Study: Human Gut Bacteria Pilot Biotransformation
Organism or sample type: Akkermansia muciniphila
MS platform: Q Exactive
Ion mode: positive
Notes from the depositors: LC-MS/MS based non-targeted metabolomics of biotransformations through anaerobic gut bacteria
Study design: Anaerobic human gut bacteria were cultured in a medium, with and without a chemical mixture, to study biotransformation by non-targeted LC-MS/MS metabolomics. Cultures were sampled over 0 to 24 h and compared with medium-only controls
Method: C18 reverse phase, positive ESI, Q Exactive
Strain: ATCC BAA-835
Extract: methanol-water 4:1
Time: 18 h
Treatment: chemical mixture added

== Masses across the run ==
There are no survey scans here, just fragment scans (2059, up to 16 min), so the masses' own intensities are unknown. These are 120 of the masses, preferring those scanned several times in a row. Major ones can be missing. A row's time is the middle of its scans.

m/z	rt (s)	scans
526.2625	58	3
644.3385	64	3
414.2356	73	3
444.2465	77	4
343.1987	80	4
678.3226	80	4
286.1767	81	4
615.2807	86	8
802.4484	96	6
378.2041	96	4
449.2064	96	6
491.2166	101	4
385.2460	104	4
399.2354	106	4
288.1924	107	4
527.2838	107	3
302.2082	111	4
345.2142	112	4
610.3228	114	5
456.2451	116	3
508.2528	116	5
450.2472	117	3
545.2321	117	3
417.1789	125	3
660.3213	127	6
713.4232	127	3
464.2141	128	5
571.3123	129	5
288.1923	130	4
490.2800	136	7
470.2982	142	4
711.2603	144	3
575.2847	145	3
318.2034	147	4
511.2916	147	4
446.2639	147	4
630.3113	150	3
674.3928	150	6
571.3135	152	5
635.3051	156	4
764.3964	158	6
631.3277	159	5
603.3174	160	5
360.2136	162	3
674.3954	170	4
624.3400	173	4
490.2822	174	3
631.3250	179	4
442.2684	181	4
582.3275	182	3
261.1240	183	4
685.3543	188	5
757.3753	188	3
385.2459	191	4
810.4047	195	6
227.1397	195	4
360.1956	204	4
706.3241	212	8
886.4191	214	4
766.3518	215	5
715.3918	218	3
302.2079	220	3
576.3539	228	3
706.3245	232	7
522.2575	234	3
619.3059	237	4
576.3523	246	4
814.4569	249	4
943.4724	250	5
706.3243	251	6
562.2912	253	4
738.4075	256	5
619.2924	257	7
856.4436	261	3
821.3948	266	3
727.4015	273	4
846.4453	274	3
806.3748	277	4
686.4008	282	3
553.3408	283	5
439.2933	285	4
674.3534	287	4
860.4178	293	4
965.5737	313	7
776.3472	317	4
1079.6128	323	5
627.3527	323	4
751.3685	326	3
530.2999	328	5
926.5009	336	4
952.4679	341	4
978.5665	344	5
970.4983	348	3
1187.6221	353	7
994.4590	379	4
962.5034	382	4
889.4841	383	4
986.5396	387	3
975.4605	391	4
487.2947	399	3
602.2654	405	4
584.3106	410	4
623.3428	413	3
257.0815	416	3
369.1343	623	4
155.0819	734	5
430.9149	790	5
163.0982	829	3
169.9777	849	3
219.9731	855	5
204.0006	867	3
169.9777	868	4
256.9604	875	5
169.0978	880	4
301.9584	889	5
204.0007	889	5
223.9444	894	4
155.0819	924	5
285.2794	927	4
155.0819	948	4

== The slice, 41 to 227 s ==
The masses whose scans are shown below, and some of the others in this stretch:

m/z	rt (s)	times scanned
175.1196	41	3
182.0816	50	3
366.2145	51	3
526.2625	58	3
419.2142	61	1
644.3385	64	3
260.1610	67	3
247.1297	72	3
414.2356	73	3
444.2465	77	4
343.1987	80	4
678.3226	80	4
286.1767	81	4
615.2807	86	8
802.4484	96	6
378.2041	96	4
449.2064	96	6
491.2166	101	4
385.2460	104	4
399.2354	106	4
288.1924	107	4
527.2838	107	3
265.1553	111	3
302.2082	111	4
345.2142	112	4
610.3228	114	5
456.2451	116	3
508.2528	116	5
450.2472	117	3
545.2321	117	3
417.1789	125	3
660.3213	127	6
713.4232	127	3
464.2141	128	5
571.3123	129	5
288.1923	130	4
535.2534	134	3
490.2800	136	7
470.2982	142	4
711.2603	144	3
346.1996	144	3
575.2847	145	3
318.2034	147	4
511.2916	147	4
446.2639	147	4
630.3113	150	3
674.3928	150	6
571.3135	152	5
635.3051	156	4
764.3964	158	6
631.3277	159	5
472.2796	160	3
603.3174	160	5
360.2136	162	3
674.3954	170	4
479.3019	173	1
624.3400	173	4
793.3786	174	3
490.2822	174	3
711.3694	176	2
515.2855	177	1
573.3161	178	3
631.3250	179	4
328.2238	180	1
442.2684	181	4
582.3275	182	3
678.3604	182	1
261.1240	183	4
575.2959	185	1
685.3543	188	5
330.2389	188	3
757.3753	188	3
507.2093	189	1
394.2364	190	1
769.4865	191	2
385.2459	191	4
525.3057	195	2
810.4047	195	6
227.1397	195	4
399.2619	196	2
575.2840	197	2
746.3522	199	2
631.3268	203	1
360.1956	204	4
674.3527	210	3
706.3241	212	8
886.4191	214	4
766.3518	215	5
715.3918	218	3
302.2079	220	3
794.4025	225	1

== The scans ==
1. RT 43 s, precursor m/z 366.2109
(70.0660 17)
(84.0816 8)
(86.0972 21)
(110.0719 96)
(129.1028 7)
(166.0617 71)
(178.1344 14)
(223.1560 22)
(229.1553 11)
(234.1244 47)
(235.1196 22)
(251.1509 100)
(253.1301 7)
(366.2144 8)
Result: By mass alone: 129.1028 C6H13N2O+, 110.0719 C5H8N3+, 86.0972 C5H12N+, 84.0816 C5H10N+. Often a marker: 110.0719 (histidine immonium), 86.0972 (leucine or isoleucine immonium); isomers are possible. No formula scored well. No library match.

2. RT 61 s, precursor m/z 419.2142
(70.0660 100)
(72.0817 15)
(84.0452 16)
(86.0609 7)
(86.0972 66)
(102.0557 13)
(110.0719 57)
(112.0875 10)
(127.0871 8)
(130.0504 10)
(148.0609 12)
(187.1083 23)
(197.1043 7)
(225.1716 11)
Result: By mass alone: 148.0609 C5H10NO4+, 130.0504 C5H8NO3+, 127.0871 C6H11N2O+, 112.0875 C5H10N3+, 110.0719 C5H8N3+, 102.0557 C4H8NO2+, 86.0972 C5H12N+, 86.0609 C4H8NO+, 84.0452 C4H6NO+. Often a marker: 110.0719 (histidine immonium), 86.0972 (leucine or isoleucine immonium), 84.0452 (glutamate or glutamine fragment); isomers are possible. No formula scored well. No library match.

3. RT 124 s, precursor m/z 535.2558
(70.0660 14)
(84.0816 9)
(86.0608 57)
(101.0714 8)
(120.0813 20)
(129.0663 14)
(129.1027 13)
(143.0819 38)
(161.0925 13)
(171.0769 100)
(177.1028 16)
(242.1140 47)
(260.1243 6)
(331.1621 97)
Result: By mass alone: 171.0769 C7H11N2O3+, 161.0925 C6H13N2O3+, 143.0819 C6H11N2O2+, 129.1027 C6H13N2O+, 129.0663 C5H9N2O2+, 120.0813 C8H10N+, 101.0714 C4H9N2O+, 86.0608 C4H8NO+, 84.0816 C5H10N+. Often a marker: 120.0813 (phenylalanine immonium); isomers are possible. No formula scored well. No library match.

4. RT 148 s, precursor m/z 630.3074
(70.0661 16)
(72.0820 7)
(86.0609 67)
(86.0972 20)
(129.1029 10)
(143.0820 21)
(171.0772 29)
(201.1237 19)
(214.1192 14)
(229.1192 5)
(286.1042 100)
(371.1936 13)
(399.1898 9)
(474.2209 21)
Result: By mass alone: 171.0772 C7H11N2O3+, 143.0820 C6H11N2O2+, 129.1029 C6H13N2O+, 86.0972 C5H12N+, 86.0609 C4H8NO+. Often a marker: 86.0972 (leucine or isoleucine immonium); isomers are possible. No formula scored well. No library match.

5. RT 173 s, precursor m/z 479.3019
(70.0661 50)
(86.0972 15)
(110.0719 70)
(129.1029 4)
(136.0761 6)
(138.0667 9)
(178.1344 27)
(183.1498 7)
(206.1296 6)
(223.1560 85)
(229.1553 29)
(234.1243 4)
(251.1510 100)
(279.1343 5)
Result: By mass alone: 138.0667 C6H8N3O+, 136.0761 C8H10NO+, 110.0719 C5H8N3+, 86.0972 C5H12N+. Often a marker: 110.0719 (histidine immonium), 86.0972 (leucine or isoleucine immonium); isomers are possible. No formula scored well. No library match.

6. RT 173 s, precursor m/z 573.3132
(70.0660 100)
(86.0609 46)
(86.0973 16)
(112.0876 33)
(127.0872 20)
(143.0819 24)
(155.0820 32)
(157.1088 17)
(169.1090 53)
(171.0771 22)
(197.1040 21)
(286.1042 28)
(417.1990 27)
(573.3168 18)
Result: [M+H]+ of C27H40N8O6; a weak lead is NC(N)=NCCCC(N)C(=O)NCC(=O)N1CCCC1C(=O)NC(Cc1ccccc1)C(=O)N1CCCC1C(=O)O or something close to it.
Possible structures for C27H40N8O6 [M+H]+ (probability): NC(N)=NCCCC(N)C(=O)NCC(=O)N1CCCC1C(=O)NC(Cc1ccccc1)C(=O)N1CCCC1C(=O)O: 42% | not listed: 58%
Assigned peaks: m/z 70.0660 C4H8N+ | m/z 86.0609 C4H8NO+ | m/z 86.0973 C5H12N+ | m/z 112.0876 C5H10N3+ | m/z 127.0872 C6H11N2O+ | m/z 143.0819 C6H11N2O2+ | m/z 155.0820 C7H11N2O2+ | m/z 157.1088 C6H13N4O+ | m/z 169.1090 C7H13N4O+ | m/z 171.0771 C7H11N2O3+ | m/z 197.1040 C8H13N4O2+ | m/z 286.1042 C11H16N3O6+ | m/z 573.3168 precursor

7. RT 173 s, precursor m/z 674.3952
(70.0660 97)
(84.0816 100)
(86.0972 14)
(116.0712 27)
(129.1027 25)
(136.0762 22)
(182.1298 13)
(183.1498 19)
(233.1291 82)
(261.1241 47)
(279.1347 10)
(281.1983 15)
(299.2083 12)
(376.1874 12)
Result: By mass alone: 136.0762 C8H10NO+, 129.1027 C6H13N2O+, 116.0712 C5H10NO2+, 86.0972 C5H12N+, 84.0816 C5H10N+. Often a marker: 136.0762 (tyrosine immonium), 84.0816 (lysine or pipecolate immonium); isomers are possible. No formula scored well. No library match.

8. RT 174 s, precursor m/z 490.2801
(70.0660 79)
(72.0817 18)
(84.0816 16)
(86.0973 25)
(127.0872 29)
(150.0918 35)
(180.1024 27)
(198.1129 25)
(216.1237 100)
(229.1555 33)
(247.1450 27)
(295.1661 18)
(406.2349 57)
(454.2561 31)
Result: By mass alone: 150.0918 C9H12NO+, 127.0872 C6H11N2O+, 86.0973 C5H12N+, 84.0816 C5H10N+. Often a marker: 86.0973 (leucine or isoleucine immonium), 84.0816 (lysine or pipecolate immonium); isomers are possible. No formula scored well. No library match.

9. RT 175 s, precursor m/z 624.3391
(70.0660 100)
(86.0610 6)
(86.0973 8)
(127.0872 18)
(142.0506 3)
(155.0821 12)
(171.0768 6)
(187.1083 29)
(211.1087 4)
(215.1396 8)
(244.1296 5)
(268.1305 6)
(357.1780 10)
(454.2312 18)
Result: By mass alone: 171.0768 C7H11N2O3+, 155.0821 C7H11N2O2+, 127.0872 C6H11N2O+, 86.0973 C5H12N+, 86.0610 C4H8NO+. No formula scored well. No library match.

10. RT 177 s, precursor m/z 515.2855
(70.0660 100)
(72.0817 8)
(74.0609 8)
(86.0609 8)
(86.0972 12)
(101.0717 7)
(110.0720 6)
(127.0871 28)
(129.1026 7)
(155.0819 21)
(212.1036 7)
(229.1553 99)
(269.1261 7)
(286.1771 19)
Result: Best ion formula, uncertain: C22H39N6O8+.
Assigned peaks: m/z 70.0660 C4H8N+ | m/z 72.0817 C4H10N+ | m/z 74.0609 C3H8NO+ | m/z 86.0609 C4H8NO+ | m/z 86.0972 C5H12N+ | m/z 101.0717 C4H9N2O+ | m/z 110.0720 C5H8N3+ | m/z 127.0871 C6H11N2O+ | m/z 129.1026 C6H13N2O+ | m/z 155.0819 C7H11N2O2+ | m/z 212.1036 C9H14N3O3+ | m/z 229.1553 C11H21N2O3+ | m/z 269.1261 C11H17N4O4+ | m/z 286.1771 C13H24N3O4+

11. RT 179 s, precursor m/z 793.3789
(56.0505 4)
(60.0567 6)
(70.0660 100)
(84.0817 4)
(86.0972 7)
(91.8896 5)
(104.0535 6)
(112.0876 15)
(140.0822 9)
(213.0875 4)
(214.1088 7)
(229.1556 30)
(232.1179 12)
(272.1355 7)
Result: Best ion formula, uncertain: C32H57N8O13S+.
Assigned peaks: m/z 70.0660 C4H8N+ | m/z 84.0817 C5H10N+ | m/z 86.0972 C5H12N+ | m/z 104.0535 C4H10NS+ | m/z 112.0876 C5H10N3+ | m/z 140.0822 C6H10N3O+ | m/z 229.1556 C11H21N2O3+ | m/z 232.1179 C10H18NO5+

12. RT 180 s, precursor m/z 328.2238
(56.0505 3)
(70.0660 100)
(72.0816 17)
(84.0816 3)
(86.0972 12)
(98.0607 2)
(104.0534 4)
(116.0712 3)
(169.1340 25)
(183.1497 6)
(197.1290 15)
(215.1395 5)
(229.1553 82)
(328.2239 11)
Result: [M+H]+ of C16H29N3O4; a weak lead is Diprotin B, CC(C)CC(NC(=O)C1CCCN1C(=O)C(N)C(C)C)C(=O)O or something close to it.
Possible structures for C16H29N3O4 [M+H]+ (probability): Diprotin B, CC(C)CC(NC(=O)C1CCCN1C(=O)C(N)C(C)C)C(=O)O: 30% | CCC(C)C(NC(=O)C1CCCN1C(=O)C(N)C(C)C)C(=O)O: 11% | not listed: 59%
Assigned peaks: m/z 70.0660 C4H8N+ | m/z 72.0816 C4H10N+ | m/z 86.0972 C5H12N+ | m/z 169.1340 C9H17N2O+ | m/z 183.1497 C10H19N2O+ | m/z 197.1290 C10H17N2O2+ | m/z 215.1395 C10H19N2O3+ | m/z 229.1553 C11H21N2O3+ (loss of C5H9NO) | m/z 328.2239 precursor

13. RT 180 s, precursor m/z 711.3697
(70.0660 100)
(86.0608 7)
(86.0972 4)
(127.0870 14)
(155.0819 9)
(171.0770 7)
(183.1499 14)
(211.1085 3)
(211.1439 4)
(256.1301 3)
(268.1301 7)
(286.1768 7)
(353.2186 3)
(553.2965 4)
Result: C31H51N8O11+; most likely C31H50N8O11 as [M+H]+. No structure assigned.
Assigned peaks: m/z 70.0660 C4H8N+ | m/z 86.0608 C4H8NO+ | m/z 127.0870 C6H11N2O+ | m/z 155.0819 C7H11N2O2+ | m/z 171.0770 C7H11N2O3+ | m/z 183.1499 C10H19N2O+ | m/z 268.1301 C12H18N3O4+ | m/z 286.1768 C13H24N3O4+

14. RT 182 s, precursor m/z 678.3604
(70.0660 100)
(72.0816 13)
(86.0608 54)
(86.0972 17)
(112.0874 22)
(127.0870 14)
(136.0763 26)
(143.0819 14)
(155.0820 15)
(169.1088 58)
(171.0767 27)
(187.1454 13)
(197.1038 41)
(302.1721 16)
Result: Best ion formula, uncertain: C30H48N9O9+.
Possible structures for C30H47N9O9 [M+H]+ (probability): CC(C)CC(NC(=O)CNC(=O)C1CC(O)CN1C(=O)C(Cc1ccc(O)cc1)NC(=O)CNC(=O)C(N)CCCNC(=N)N)C(=O)O (in silico): 11% | not listed: 89%
Assigned peaks: m/z 70.0660 C4H8N+ | m/z 72.0816 C4H10N+ | m/z 86.0608 C4H8NO+ | m/z 86.0972 C5H12N+ | m/z 112.0874 C5H10N3+ | m/z 127.0870 C6H11N2O+ | m/z 136.0763 C8H10NO+ | m/z 143.0819 C6H11N2O2+ | m/z 155.0820 C7H11N2O2+ | m/z 169.1088 C7H13N4O+ | m/z 171.0767 C7H11N2O3+ | m/z 187.1454 C9H19N2O2+ | m/z 197.1038 C8H13N4O2+ | m/z 302.1721 C13H24N3O5+

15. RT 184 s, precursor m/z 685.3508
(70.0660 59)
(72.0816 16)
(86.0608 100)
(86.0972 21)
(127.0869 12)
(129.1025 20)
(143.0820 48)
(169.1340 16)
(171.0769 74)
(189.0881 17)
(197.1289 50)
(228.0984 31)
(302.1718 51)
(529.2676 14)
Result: By mass alone: 171.0769 C7H11N2O3+, 169.1340 C9H17N2O+, 143.0820 C6H11N2O2+, 129.1025 C6H13N2O+, 127.0869 C6H11N2O+, 86.0972 C5H12N+, 86.0608 C4H8NO+. Often a marker: 86.0972 (leucine or isoleucine immonium); isomers are possible. No formula scored well. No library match.

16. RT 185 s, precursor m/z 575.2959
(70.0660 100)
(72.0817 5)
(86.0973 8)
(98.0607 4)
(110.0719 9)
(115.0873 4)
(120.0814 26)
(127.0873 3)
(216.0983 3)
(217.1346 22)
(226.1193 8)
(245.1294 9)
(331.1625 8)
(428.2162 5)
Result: Best ion formula, uncertain: C24H41N6O10+. What was isolated is the M+2 isotope of that ion.

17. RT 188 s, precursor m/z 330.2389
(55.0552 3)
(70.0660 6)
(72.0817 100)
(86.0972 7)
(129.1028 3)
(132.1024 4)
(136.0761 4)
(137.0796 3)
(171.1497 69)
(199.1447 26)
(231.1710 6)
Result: C16H32N3O4+; most likely C16H31N3O4 as [M+H]+. No structure assigned.
Possible structures for C16H31N3O4 [M+H]+ (probability): Val-Val-Leu, CC(C)CC(NC(=O)C(NC(=O)C(N)C(C)C)C(C)C)C(=O)O: 29% | Val-Val-Ile, CCC(C)C(NC(=O)C(NC(=O)C(N)C(C)C)C(C)C)C(=O)O: 18% | not listed: 53%
Assigned peaks: m/z 70.0660 C4H8N+ | m/z 72.0817 C4H10N+ | m/z 86.0972 C5H12N+ | m/z 171.1497 C9H19N2O+ | m/z 199.1447 C10H19N2O2+ | m/z 231.1710 C11H23N2O3+ (loss of C5H9NO)

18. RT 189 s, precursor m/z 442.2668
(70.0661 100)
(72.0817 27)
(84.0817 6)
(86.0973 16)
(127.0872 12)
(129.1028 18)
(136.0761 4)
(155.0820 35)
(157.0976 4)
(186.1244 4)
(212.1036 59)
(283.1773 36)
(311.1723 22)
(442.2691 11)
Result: C20H36N5O6+; most likely C20H35N5O6 as [M+H]+. No structure assigned. Class: Polypeptides.
Assigned peaks: m/z 70.0661 C4H8N+ | m/z 72.0817 C4H10N+ | m/z 84.0817 C5H10N+ | m/z 86.0973 C5H12N+ | m/z 127.0872 C6H11N2O+ | m/z 129.1028 C6H13N2O+ | m/z 136.0761 C8H10NO+ | m/z 155.0820 C7H11N2O2+ | m/z 157.0976 C7H13N2O2+ | m/z 186.1244 C8H16N3O2+ | m/z 212.1036 C9H14N3O3+ | m/z 283.1773 C13H23N4O3+ | m/z 311.1723 C14H23N4O4+ | m/z 442.2691 precursor

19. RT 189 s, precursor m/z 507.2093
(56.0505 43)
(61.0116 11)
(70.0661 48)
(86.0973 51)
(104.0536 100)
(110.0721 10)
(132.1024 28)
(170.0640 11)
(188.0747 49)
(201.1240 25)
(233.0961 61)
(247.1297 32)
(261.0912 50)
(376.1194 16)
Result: By mass alone: 132.1024 C6H14NO2+, 110.0721 C5H8N3+, 86.0973 C5H12N+. Often a marker: 86.0973 (leucine or isoleucine immonium); isomers are possible. No formula scored well. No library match.

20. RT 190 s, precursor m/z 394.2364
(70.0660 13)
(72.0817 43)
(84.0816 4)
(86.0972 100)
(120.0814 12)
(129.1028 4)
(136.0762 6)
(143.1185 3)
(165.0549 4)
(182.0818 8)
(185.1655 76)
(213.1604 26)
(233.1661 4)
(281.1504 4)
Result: C20H32N3O5+; most likely C20H31N3O5 as [M+H]+. No structure assigned.
Possible structures for C20H31N3O5 [M+H]+ (probability): Ile-Val-Tyr, CCC(C)C(N)C(=O)NC(C(=O)NC(Cc1ccc(O)cc1)C(=O)O)C(C)C: 6% | Val-Ile-Tyr, CCC(C)C(NC(=O)C(N)C(C)C)C(=O)NC(Cc1ccc(O)cc1)C(=O)O: 5% | not listed: 89%
Assigned peaks: m/z 70.0660 C4H8N+ | m/z 72.0817 C4H10N+ | m/z 86.0972 C5H12N+ | m/z 120.0814 C8H10N+ | m/z 136.0762 C8H10NO+ | m/z 182.0818 C9H12NO3+ | m/z 185.1655 C10H21N2O+ | m/z 213.1604 C11H21N2O2+

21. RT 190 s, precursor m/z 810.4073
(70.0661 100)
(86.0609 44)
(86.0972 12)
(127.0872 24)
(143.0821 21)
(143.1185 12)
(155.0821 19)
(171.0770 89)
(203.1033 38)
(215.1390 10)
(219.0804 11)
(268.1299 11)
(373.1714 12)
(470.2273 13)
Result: By mass alone: 171.0770 C7H11N2O3+, 155.0821 C7H11N2O2+, 143.1185 C7H15N2O+, 143.0821 C6H11N2O2+, 127.0872 C6H11N2O+, 86.0972 C5H12N+, 86.0609 C4H8NO+. No formula scored well. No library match.

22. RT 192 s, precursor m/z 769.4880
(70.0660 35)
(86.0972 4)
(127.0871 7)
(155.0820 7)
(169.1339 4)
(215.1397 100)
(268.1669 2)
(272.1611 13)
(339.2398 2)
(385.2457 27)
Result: Best ion formula, uncertain: C36H65N8O10+.
Possible structures for C18H32N4O5 [2M+H]+ (probability): CC(C)CC(N)C(=O)NCC(=O)N1CCCC1C(=O)NC(C(=O)O)C(C)C (in silico): 15% | not listed: 85%
Assigned peaks: m/z 70.0660 C4H8N+ | m/z 86.0972 C5H12N+ | m/z 127.0871 C6H11N2O+ | m/z 155.0820 C7H11N2O2+ | m/z 169.1339 C9H17N2O+ | m/z 215.1397 C10H19N2O3+ | m/z 272.1611 C12H22N3O4+

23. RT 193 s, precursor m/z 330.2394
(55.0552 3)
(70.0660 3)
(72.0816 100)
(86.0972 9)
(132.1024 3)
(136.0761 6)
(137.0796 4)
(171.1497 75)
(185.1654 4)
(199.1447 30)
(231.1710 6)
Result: C16H32N3O4+; most likely C16H31N3O4 as [M+H]+. No structure assigned.
Possible structures for C16H31N3O4 [M+H]+ (probability): Val-Val-Leu, CC(C)CC(NC(=O)C(NC(=O)C(N)C(C)C)C(C)C)C(=O)O: 29% | Val-Val-Ile, CCC(C)C(NC(=O)C(NC(=O)C(N)C(C)C)C(C)C)C(=O)O: 18% | not listed: 53%
Assigned peaks: m/z 72.0816 C4H10N+ | m/z 86.0972 C5H12N+ | m/z 136.0761 C8H10NO+ | m/z 171.1497 C9H19N2O+ | m/z 185.1654 C10H21N2O+ | m/z 199.1447 C10H19N2O2+ | m/z 231.1710 C11H23N2O3+ (loss of C5H9NO)

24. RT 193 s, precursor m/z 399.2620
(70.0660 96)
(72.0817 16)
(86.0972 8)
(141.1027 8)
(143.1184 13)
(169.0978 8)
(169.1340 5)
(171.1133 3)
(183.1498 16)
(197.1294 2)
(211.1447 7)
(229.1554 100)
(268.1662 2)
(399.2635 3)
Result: [M+H]+ of C19H34N4O5; a weak lead is CCC(C)C(NC(=O)C1CCCN1C(=O)C(NC(=O)C(C)N)C(C)C)C(=O)O or something close to it.
Possible structures for C19H34N4O5 [M+H]+ (probability): CCC(C)C(NC(=O)C1CCCN1C(=O)C(NC(=O)C(C)N)C(C)C)C(=O)O: 36% | CC(C)CC(NC(=O)C1CCCN1C(=O)C(NC(=O)C(C)N)C(C)C)C(=O)O (in silico): 3% | not listed: 61%
Assigned peaks: m/z 70.0660 C4H8N+ | m/z 72.0817 C4H10N+ | m/z 86.0972 C5H12N+ | m/z 141.1027 C7H13N2O+ | m/z 143.1184 C7H15N2O+ | m/z 169.0978 C8H13N2O2+ | m/z 169.1340 C9H17N2O+ | m/z 183.1498 C10H19N2O+ | m/z 211.1447 C11H19N2O2+ | m/z 229.1554 C11H21N2O3+ | m/z 399.2635 precursor

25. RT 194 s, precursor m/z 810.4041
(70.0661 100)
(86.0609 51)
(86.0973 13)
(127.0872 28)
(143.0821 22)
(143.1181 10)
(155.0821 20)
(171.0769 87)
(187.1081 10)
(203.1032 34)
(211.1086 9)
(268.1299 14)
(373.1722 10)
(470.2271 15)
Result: Best ion formula, uncertain: C32H60N9O13S+. This ion alone may not settle the call.
Assigned peaks: m/z 70.0661 C4H8N+ | m/z 86.0609 C4H8NO+ | m/z 86.0973 C5H12N+ | m/z 127.0872 C6H11N2O+ | m/z 143.0821 C6H11N2O2+ | m/z 143.1181 C7H15N2O+ | m/z 155.0821 C7H11N2O2+ | m/z 171.0769 C7H11N2O3+ | m/z 187.1081 C8H15N2O3+ | m/z 203.1032 C8H15N2O4+ | m/z 470.2271 C20H32N5O8+

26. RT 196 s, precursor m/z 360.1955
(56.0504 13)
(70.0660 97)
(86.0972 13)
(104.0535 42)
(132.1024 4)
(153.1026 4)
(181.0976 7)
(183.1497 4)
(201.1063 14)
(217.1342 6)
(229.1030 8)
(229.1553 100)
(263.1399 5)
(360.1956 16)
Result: C16H30N3O4S+; most likely C16H29N3O4S as [M+H]+. No structure assigned.
Possible structures for C16H29N3O4S [M+H]+ (probability): Met-Pro-Leu, CSCCC(N)C(=O)N1CCCC1C(=O)NC(CC(C)C)C(=O)O: 20% | Met-Pro-Ile, CCC(C)C(NC(=O)C1CCCN1C(=O)C(N)CCSC)C(=O)O: 17% | not listed: 63%
Assigned peaks: m/z 56.0504 C3H6N+ | m/z 70.0660 C4H8N+ | m/z 86.0972 C5H12N+ | m/z 104.0535 C4H10NS+ | m/z 181.0976 C9H13N2O2+ | m/z 183.1497 C10H19N2O+ | m/z 201.1063 C9H17N2OS+ | m/z 217.1342 C13H17N2O+ | m/z 229.1553 C11H21N2O3+ | m/z 263.1399 C14H19N2O3+ | m/z 360.1956 precursor

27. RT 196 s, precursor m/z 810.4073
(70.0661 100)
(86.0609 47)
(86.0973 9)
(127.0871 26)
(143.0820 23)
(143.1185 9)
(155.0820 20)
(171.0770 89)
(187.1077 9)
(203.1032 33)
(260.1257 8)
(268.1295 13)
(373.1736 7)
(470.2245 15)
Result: By mass alone: 171.0770 C7H11N2O3+, 155.0820 C7H11N2O2+, 143.1185 C7H15N2O+, 143.0820 C6H11N2O2+, 127.0871 C6H11N2O+, 86.0973 C5H12N+, 86.0609 C4H8NO+. No formula scored well. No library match.

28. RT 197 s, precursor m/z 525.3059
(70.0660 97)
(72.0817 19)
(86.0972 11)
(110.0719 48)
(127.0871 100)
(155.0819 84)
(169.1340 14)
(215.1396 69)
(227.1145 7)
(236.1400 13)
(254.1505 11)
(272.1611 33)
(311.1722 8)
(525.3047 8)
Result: Best ion formula, uncertain: C24H41N6O7+.
Assigned peaks: m/z 70.0660 C4H8N+ | m/z 72.0817 C4H10N+ | m/z 86.0972 C5H12N+ | m/z 110.0719 C5H8N3+ | m/z 127.0871 C6H11N2O+ | m/z 155.0819 C7H11N2O2+ | m/z 169.1340 C9H17N2O+ | m/z 215.1396 C10H19N2O3+ | m/z 227.1145 C9H15N4O3+ | m/z 236.1400 C12H18N3O2+ | m/z 254.1505 C12H20N3O3+ | m/z 272.1611 C12H22N3O4+ | m/z 311.1722 C14H23N4O4+ | m/z 525.3047 precursor

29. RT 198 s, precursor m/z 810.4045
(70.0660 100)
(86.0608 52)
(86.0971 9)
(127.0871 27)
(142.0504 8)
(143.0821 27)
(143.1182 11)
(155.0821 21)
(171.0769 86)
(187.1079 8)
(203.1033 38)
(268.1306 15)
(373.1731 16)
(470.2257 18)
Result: Best ion formula, uncertain: C32H60N9O13S+. This ion alone may not settle the call.
Assigned peaks: m/z 70.0660 C4H8N+ | m/z 86.0608 C4H8NO+ | m/z 86.0971 C5H12N+ | m/z 127.0871 C6H11N2O+ | m/z 142.0504 C6H8NO3+ | m/z 143.0821 C6H11N2O2+ | m/z 143.1182 C7H15N2O+ | m/z 155.0821 C7H11N2O2+ | m/z 171.0769 C7H11N2O3+ | m/z 187.1079 C8H15N2O3+ | m/z 203.1033 C8H15N2O4+

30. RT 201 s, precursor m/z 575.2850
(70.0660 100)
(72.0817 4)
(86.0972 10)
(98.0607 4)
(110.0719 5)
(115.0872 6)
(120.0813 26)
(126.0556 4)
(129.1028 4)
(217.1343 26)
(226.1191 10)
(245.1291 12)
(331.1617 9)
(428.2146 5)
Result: [M+H]+ of C27H38N6O8; probably NC(=O)CCC(NC(=O)C1CCCN1C(=O)C1CCCN1C(=O)C(N)Cc1ccccc1)C(=O)NC(CO)C(=O)O or a near isomer.
Assigned peaks: m/z 70.0660 C4H8N+ | m/z 86.0972 C5H12N+ | m/z 98.0607 C5H8NO+ | m/z 110.0719 C5H8N3+ | m/z 115.0872 C5H11N2O+ | m/z 120.0813 C8H10N+ | m/z 129.1028 C6H13N2O+ | m/z 217.1343 C13H17N2O+ | m/z 226.1191 C10H16N3O3+ | m/z 245.1291 C14H17N2O2+ | m/z 331.1617 C13H23N4O6+ | m/z 428.2146 C18H30N5O7+

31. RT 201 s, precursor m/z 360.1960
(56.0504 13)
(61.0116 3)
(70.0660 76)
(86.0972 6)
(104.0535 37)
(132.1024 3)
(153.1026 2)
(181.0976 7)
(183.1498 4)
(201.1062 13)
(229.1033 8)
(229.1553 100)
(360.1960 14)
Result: C16H30N3O4S+; most likely C16H29N3O4S as [M+H]+. No structure assigned.
Possible structures for C16H29N3O4S [M+H]+ (probability): Met-Pro-Leu, CSCCC(N)C(=O)N1CCCC1C(=O)NC(CC(C)C)C(=O)O: 20% | Met-Pro-Ile, CCC(C)C(NC(=O)C1CCCN1C(=O)C(N)CCSC)C(=O)O: 17% | not listed: 63%
Assigned peaks: m/z 56.0504 C3H6N+ | m/z 70.0660 C4H8N+ | m/z 86.0972 C5H12N+ | m/z 104.0535 C4H10NS+ | m/z 181.0976 C9H13N2O2+ | m/z 201.1062 C9H17N2OS+ | m/z 229.1553 C11H21N2O3+ | m/z 360.1960 precursor

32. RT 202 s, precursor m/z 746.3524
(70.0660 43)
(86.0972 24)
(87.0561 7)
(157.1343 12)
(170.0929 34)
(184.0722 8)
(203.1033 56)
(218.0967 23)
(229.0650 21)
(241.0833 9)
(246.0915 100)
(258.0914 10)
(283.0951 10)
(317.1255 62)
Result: C30H52N9O11S+; most likely C30H51N9O11S as [M+H]+. No structure assigned.
Possible structures for C30H51N9O11S [M+H]+ (probability): CSCCC(NC(=O)C(N)CC(N)=O)C(=O)NC(C)C(=O)NC(CC(C)C)C(=O)NC(CC(N)=O)C(=O)N1CCCC1C(=O)NC(CO)C(=O)O (in silico): 13% | not listed: 87%
Assigned peaks: m/z 70.0660 C4H8N+ | m/z 86.0972 C5H12N+ | m/z 87.0561 C3H7N2O+ | m/z 157.1343 C8H17N2O+ | m/z 170.0929 C7H12N3O2+ | m/z 203.1033 C8H15N2O4+

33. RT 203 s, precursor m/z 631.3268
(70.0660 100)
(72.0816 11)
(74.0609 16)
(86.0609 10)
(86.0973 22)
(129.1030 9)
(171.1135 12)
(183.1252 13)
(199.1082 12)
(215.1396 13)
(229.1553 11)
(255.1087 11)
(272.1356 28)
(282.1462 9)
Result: The ion is C26H47N8O8S+. A better scan would help confirm this.
Assigned peaks: m/z 70.0660 C4H8N+ | m/z 72.0816 C4H10N+ | m/z 74.0609 C3H8NO+ | m/z 86.0609 C4H8NO+ | m/z 86.0973 C5H12N+ | m/z 129.1030 C6H13N2O+ | m/z 171.1135 C8H15N2O2+ | m/z 183.1252 C8H15N4O+ | m/z 215.1396 C10H19N2O3+ | m/z 229.1553 C11H21N2O3+ | m/z 255.1087 C9H19O8+

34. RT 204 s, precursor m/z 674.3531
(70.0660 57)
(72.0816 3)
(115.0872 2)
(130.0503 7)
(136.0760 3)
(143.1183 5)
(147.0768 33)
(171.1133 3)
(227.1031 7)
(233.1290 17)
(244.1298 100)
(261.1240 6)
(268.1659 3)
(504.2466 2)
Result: [M+H]+ of C32H47N7O9; a weak lead is CC(N)C(=O)NC(C(=O)N1CCCC1C(=O)NC(Cc1ccc(O)cc1)C(=O)N1CCCC1C(=O)NC(CCC(N)=O)C(=O)O)C(C)C or something close to it. Class: Carboxylic acids and derivatives.
Assigned peaks: m/z 70.0660 C4H8N+ | m/z 130.0503 C5H8NO3+ | m/z 143.1183 C7H15N2O+ | m/z 147.0768 C5H11N2O3+ | m/z 227.1031 C10H15N2O4+ | m/z 233.1290 C13H17N2O2+ | m/z 244.1298 C10H18N3O4+ | m/z 261.1240 C14H17N2O3+

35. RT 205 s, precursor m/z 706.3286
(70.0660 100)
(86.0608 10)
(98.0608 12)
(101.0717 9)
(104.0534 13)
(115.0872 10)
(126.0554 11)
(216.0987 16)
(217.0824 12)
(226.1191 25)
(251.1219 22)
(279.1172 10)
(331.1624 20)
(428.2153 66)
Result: By mass alone: 126.0554 C6H8NO2+, 115.0872 C5H11N2O+, 101.0717 C4H9N2O+, 98.0608 C5H8NO+, 86.0608 C4H8NO+. No formula scored well. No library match.

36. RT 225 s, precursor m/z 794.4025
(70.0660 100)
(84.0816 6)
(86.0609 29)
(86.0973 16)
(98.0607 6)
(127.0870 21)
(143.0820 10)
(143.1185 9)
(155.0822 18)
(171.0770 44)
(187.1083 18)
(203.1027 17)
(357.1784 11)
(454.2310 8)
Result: By mass alone: 171.0770 C7H11N2O3+, 155.0822 C7H11N2O2+, 143.1185 C7H15N2O+, 143.0820 C6H11N2O2+, 127.0870 C6H11N2O+, 98.0607 C5H8NO+, 86.0973 C5H12N+, 86.0609 C4H8NO+, 84.0816 C5H10N+. Often a marker: 86.0973 (leucine or isoleucine immonium); isomers are possible. No formula scored well. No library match.

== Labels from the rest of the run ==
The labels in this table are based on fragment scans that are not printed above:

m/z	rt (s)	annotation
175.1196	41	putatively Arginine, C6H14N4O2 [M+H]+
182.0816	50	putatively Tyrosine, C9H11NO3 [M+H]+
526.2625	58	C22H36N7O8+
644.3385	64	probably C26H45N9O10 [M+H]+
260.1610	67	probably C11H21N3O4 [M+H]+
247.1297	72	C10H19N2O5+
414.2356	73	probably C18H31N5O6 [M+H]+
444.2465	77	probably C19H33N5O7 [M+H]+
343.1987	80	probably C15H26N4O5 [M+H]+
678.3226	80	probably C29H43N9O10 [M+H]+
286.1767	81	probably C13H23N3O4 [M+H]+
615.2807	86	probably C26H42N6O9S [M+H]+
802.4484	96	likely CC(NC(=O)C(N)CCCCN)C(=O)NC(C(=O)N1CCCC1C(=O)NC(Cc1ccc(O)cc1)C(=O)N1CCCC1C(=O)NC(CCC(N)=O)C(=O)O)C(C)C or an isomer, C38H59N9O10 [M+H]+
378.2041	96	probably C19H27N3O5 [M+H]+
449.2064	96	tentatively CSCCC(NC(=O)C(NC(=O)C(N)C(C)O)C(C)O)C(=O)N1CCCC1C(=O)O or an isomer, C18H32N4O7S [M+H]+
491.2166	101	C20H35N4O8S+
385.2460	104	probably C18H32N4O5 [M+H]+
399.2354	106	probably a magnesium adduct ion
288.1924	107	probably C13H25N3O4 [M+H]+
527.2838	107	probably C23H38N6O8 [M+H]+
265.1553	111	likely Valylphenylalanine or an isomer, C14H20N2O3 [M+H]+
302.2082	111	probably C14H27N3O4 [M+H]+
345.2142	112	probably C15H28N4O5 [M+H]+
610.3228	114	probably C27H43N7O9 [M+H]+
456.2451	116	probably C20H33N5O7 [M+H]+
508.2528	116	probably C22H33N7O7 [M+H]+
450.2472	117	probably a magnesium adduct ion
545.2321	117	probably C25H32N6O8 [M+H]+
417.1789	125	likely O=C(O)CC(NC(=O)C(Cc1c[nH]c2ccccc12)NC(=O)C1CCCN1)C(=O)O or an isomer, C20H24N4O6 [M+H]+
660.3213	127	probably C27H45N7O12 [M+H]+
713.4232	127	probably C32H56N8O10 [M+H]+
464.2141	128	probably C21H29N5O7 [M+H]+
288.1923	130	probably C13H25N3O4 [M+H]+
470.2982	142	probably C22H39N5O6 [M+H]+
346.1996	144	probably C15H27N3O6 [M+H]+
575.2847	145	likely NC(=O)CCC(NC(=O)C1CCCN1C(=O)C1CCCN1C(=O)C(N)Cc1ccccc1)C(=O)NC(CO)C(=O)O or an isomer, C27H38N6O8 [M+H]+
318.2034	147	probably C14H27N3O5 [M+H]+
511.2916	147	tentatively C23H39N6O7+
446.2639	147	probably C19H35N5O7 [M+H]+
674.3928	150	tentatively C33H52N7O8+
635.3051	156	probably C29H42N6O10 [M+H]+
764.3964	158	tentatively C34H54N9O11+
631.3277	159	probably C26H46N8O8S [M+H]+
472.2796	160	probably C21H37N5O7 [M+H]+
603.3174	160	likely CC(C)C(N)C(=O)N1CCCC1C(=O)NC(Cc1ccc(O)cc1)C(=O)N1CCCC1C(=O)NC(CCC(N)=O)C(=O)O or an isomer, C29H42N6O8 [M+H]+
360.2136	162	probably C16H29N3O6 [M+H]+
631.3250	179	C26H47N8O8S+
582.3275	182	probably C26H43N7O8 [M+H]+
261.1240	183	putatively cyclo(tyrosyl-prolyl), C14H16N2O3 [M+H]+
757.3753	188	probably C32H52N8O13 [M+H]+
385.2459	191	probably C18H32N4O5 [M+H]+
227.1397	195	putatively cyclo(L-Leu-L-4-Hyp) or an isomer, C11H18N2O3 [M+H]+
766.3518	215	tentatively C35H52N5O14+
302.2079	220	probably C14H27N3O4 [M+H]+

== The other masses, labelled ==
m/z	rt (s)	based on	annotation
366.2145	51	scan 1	unknown
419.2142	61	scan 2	unknown
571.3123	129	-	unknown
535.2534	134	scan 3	unknown
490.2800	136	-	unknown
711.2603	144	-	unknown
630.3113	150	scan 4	unknown
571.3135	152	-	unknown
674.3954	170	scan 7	unknown
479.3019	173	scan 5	unknown
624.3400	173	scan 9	unknown
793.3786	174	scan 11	tentatively C32H57N8O13S+
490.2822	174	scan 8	unknown
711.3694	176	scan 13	probably C31H50N8O11 [M+H]+
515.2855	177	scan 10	tentatively C22H39N6O8+
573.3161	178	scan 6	tentatively NC(N)=NCCCC(N)C(=O)NCC(=O)N1CCCC1C(=O)NC(Cc1ccccc1)C(=O)N1CCCC1C(=O)O or an isomer, C27H40N8O6 [M+H]+
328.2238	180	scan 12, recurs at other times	tentatively Diprotin B or an isomer, C16H29N3O4 [M+H]+ (perhaps background, or a peak's tail)
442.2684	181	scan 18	probably C20H35N5O6 [M+H]+
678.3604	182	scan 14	tentatively C30H48N9O9+
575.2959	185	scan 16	perhaps an isotope peak of C24H41N6O10+
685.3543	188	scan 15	unknown
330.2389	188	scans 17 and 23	probably C16H31N3O4 [M+H]+
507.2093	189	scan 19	unknown
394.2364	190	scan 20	probably C20H31N3O5 [M+H]+
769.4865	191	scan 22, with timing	probably [2M+H]+ of the molecule that gives 385.2459 (C18H32N4O5)
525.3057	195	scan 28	tentatively C24H41N6O7+
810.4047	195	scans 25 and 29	tentatively C32H60N9O13S+
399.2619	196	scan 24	tentatively CCC(C)C(NC(=O)C1CCCN1C(=O)C(NC(=O)C(C)N)C(C)C)C(=O)O or an isomer, C19H34N4O5 [M+H]+
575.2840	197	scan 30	likely NC(=O)CCC(NC(=O)C1CCCN1C(=O)C1CCCN1C(=O)C(N)Cc1ccccc1)C(=O)NC(CO)C(=O)O or an isomer, C27H38N6O8 [M+H]+
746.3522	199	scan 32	probably C30H51N9O11S [M+H]+
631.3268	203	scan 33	probably C26H47N8O8S+
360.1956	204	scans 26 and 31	probably C16H29N3O4S [M+H]+
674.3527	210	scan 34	tentatively CC(N)C(=O)NC(C(=O)N1CCCC1C(=O)NC(Cc1ccc(O)cc1)C(=O)N1CCCC1C(=O)NC(CCC(N)=O)C(=O)O)C(C)C or an isomer, C32H47N7O9 [M+H]+
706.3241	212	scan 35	unknown
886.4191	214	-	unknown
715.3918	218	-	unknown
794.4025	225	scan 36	unknown

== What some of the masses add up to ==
- At 191 s, 2 masses probably come from one molecule, C18H32N4O5: 385.2459 [M+H]+ and 769.4865 [2M+H]+.